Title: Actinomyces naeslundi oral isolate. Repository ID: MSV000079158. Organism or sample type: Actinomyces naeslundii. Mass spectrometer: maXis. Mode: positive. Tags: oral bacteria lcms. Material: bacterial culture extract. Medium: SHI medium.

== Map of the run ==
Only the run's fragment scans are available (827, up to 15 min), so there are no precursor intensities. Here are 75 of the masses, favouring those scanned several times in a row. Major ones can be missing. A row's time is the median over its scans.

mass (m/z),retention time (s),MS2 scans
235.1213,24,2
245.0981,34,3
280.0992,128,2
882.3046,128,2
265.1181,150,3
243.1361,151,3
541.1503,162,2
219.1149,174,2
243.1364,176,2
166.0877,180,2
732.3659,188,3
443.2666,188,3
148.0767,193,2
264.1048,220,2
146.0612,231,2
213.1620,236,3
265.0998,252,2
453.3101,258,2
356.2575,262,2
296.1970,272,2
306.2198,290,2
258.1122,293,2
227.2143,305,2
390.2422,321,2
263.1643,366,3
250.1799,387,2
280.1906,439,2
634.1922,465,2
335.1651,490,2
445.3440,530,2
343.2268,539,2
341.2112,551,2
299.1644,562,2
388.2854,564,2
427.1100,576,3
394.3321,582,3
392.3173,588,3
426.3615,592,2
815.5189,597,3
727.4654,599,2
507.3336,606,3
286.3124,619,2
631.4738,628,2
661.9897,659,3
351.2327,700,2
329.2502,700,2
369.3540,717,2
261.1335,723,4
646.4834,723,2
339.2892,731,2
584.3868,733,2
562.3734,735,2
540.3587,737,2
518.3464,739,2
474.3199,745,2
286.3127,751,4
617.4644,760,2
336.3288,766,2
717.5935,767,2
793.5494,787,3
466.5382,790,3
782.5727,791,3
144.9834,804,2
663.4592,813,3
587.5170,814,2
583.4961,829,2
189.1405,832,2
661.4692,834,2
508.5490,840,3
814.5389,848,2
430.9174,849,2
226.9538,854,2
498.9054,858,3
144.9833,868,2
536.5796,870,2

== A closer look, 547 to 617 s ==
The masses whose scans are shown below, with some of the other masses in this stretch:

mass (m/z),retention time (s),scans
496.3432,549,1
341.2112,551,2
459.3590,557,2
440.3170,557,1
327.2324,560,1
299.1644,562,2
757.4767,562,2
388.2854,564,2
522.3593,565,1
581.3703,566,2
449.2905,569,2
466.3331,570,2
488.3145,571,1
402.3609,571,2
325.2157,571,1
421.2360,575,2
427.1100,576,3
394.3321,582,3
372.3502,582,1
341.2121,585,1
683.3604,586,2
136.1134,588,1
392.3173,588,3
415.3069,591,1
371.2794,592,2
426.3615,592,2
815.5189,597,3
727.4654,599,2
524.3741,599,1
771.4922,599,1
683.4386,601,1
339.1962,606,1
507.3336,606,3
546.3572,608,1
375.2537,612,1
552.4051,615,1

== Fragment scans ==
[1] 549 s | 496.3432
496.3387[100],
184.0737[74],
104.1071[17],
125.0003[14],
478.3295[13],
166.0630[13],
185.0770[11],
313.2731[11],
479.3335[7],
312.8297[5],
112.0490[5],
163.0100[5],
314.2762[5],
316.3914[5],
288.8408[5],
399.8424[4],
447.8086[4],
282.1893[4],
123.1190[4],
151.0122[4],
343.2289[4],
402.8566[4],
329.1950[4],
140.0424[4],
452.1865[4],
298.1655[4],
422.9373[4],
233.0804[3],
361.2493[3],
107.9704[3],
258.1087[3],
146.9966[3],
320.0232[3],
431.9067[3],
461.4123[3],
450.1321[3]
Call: Composition C24H51NO7P+; not identified further.

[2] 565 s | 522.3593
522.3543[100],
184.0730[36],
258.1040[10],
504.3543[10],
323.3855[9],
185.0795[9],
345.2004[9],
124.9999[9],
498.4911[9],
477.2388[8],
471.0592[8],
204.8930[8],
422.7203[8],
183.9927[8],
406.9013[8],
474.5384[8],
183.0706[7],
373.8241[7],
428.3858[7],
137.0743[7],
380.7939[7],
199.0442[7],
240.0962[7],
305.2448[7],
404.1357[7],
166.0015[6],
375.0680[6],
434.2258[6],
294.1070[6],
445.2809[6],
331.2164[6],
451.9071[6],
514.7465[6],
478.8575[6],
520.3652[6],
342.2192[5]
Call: Composition C26H53NO7P+; not identified further. This scan alone may not settle the call.

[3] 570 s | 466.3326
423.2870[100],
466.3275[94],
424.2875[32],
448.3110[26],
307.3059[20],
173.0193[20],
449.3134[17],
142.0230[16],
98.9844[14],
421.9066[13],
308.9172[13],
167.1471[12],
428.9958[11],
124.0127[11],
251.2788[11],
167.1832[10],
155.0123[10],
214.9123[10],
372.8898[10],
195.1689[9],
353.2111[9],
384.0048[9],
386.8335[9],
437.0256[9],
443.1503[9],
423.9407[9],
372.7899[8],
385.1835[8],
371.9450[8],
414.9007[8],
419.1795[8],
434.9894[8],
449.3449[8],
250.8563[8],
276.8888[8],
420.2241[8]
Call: Composition C23H49NO6P+; not identified further. This scan alone may not settle the call.

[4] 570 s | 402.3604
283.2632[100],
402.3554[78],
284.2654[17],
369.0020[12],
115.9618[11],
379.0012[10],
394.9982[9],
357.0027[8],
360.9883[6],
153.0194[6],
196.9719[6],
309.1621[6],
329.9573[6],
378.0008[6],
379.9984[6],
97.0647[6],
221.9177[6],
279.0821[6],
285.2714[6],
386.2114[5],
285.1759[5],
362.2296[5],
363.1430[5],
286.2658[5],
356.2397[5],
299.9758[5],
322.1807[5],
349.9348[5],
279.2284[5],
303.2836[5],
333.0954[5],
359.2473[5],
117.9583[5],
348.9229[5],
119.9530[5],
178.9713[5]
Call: Composition C23H48NO4+; not identified further. This scan alone may not settle the call.
Peak assignments:
  97.0647 C6H9O+
  283.2632 C18H35O2+ (C5H13NO2 lost)
  402.3554 C23H48NO4+ (precursor)
Possible structures (probability):
  2-hexadecanoyloxyethyl-bis(2-hydroxyethyl)-methylazanium, CCCCCCCCCCCCCCCC(=O)OCC[N+](C)(CCO)CCO as [M]+: 0.39
  2-[2-[2-(methylamino)ethoxy]ethoxy]ethyl hexadecanoate, CCCCCCCCCCCCCCCC(=O)OCCOCCOCCNC as [M+H]+: 0.04
  none of these: 0.57

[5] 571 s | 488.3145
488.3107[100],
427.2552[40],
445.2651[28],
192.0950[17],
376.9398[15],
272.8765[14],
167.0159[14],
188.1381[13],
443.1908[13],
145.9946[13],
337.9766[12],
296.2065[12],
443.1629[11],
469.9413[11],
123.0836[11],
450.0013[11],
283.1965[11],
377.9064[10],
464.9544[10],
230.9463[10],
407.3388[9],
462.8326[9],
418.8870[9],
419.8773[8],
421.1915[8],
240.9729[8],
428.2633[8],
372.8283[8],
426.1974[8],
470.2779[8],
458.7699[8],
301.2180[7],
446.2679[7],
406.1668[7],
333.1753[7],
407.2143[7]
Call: Composition C23H48NNaO6P+; not identified further. Another ion of the same compound would help confirm this.

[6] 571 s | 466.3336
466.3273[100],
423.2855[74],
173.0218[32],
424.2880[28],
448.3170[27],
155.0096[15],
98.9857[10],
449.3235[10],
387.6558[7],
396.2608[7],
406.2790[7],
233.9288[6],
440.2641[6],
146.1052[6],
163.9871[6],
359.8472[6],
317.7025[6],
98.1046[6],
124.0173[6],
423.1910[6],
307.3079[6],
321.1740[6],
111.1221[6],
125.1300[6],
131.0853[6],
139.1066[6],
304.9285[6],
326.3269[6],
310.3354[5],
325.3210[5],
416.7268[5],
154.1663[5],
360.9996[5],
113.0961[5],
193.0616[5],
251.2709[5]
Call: C23H49NO6P+; most likely C23H48NO6P as [M+H]+. No structure assigned. This scan alone may not settle the call.
Peak assignments:
  113.0961 C7H13O+
  131.0853 C10H11+
  155.0096 C3H8O5P+
  193.0616 C7H14O4P+
  423.2855 C21H44O6P+ (C2H5N lost)
  448.3170 C23H47NO5P+ (H2O lost)
  466.3273 C23H49NO6P+ (precursor)

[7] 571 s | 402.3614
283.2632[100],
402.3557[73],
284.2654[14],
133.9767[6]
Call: Tentative composition C23H48NO4+. This scan alone may not settle the call.
Peak assignments:
  283.2632 C18H35O2+ (C5H13NO2 lost)
  402.3557 C23H48NO4+ (precursor)
Possible structures (probability):
  2-hexadecanoyloxyethyl-bis(2-hydroxyethyl)-methylazanium, CCCCCCCCCCCCCCCC(=O)OCC[N+](C)(CCO)CCO as [M]+: 0.39
  2-[2-[2-(methylamino)ethoxy]ethoxy]ethyl hexadecanoate, CCCCCCCCCCCCCCCC(=O)OCCOCCOCCNC as [M+H]+: 0.04
  none of these: 0.57

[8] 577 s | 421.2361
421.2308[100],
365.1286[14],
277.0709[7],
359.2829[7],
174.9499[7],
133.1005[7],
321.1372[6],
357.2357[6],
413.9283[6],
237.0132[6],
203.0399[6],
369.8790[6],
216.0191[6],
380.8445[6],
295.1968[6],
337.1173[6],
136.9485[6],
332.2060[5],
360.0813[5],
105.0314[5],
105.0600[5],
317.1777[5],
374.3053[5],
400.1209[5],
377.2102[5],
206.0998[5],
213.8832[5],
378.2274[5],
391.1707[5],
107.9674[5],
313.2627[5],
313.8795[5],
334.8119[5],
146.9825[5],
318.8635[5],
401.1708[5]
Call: Tentative composition C18H39NaO7P+.

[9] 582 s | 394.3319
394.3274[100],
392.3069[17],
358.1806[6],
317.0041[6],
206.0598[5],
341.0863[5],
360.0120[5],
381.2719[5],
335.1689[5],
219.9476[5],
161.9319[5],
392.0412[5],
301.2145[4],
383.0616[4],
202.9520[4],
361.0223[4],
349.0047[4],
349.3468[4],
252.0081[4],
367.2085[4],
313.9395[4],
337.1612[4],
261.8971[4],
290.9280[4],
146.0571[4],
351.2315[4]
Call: Tentative composition C22H45NNaO3+. Another ion of the same compound would help confirm this.

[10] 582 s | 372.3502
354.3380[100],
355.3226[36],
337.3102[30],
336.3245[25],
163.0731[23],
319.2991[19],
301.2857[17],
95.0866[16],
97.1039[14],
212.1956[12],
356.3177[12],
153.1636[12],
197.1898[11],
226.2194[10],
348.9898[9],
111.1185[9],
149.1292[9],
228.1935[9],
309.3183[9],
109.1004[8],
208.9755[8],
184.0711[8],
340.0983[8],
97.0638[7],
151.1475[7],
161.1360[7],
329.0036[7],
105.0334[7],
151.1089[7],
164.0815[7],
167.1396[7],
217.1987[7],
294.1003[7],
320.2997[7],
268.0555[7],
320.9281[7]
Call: Tentative composition C22H46NO3+.

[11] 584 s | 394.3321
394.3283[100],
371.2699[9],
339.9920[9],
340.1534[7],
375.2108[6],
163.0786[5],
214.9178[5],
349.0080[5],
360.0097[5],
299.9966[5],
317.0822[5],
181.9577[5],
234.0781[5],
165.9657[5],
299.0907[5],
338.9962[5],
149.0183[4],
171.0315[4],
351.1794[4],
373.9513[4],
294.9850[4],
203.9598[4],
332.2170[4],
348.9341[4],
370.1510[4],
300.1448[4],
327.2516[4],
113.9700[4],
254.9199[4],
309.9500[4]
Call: Tentative composition C22H45NNaO3+. Another ion of the same compound would help confirm this.

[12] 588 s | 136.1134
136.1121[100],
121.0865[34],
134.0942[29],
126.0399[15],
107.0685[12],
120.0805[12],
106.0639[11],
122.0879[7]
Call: Composition C9H14N+; not identified further.

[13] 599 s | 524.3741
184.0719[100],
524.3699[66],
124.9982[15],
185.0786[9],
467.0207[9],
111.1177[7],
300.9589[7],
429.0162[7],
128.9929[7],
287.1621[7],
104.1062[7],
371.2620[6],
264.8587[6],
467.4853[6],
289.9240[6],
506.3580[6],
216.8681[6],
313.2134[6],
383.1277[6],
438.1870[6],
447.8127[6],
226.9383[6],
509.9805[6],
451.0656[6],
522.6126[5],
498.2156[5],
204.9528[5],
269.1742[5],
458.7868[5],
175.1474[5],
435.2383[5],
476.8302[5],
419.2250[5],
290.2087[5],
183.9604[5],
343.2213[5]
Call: Tentative composition C26H55NO7P+. Class: Glycerophospholipids.
Peak assignments:
  104.1062 C5H14NO+
  175.1474 C13H19+
  184.0719 C5H15NO4P+
  269.1742 C15H25O4+
  287.1621 C18H23O3+
  313.2134 C14H34O5P+
  343.2213 C15H36O6P+ (C11H19NO lost)
  506.3580 C26H53NO6P+ (H2O lost)
  524.3699 C26H55NO7P+ (precursor)

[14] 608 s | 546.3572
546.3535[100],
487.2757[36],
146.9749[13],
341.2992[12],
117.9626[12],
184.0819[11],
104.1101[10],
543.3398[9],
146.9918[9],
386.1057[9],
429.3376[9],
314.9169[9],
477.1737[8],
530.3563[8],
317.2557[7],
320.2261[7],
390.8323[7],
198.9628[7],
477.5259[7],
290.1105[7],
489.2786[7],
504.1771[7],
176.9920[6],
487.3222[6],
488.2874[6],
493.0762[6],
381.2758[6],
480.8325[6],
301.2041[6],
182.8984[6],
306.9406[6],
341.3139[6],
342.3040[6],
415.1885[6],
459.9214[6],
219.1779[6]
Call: Composition C26H54NNaO7P+; not identified further. Another ion of the same compound would help confirm this.

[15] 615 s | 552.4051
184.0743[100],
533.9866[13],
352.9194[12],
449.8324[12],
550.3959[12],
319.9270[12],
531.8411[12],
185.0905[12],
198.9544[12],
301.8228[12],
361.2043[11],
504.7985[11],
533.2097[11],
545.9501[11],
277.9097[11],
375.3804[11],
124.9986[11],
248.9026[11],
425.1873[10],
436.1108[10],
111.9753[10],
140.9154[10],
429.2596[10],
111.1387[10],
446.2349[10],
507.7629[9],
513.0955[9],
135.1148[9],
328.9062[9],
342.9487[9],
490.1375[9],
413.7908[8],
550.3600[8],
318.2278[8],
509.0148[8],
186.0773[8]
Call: A weak lead: PC O-20:0, C28H58NO7P, [M+H]+.

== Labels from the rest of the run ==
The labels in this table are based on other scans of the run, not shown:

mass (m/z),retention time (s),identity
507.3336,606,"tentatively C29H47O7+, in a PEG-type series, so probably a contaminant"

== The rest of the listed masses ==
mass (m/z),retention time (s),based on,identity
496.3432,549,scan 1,probably C24H51NO7P+
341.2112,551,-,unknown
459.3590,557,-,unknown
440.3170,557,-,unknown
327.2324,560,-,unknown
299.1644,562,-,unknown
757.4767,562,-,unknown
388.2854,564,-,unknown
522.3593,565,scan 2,probably C26H53NO7P+
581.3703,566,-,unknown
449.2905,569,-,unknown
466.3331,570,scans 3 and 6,probably C23H48NO6P [M+H]+
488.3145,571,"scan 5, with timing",probably [M+Na]+ of the molecule that gives 466.3331 (C23H48NO6P)
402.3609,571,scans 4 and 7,probably C23H48NO4+
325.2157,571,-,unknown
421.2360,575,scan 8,tentatively C18H39NaO7P+
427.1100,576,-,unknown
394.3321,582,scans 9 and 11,tentatively C22H45NNaO3+
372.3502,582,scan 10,tentatively C22H46NO3+
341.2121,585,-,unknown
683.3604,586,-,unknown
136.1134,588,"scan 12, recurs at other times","probably C9H14N+ (perhaps background, or a peak's tail)"
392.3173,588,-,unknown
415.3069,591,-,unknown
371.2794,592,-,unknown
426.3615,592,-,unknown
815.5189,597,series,"probably an ethoxylated polymer, in a series 44.026 Da apart in neutral mass"
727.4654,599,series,"probably an ethoxylated polymer, in a series 44.026 Da apart in neutral mass"
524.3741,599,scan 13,tentatively C26H55NO7P+
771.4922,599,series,"probably an ethoxylated polymer, in a series 44.026 Da apart in neutral mass"
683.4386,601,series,"probably an ethoxylated polymer, in a series 44.026 Da apart in neutral mass"
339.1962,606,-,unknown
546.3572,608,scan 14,probably C26H54NNaO7P+
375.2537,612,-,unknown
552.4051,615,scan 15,"tentatively PC O-20:0, C28H58NO7P [M+H]+"

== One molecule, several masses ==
- At 570 s, 2 masses probably come from one molecule, C23H48NO6P: 466.3331 [M+H]+ and 488.3145 [M+Na]+.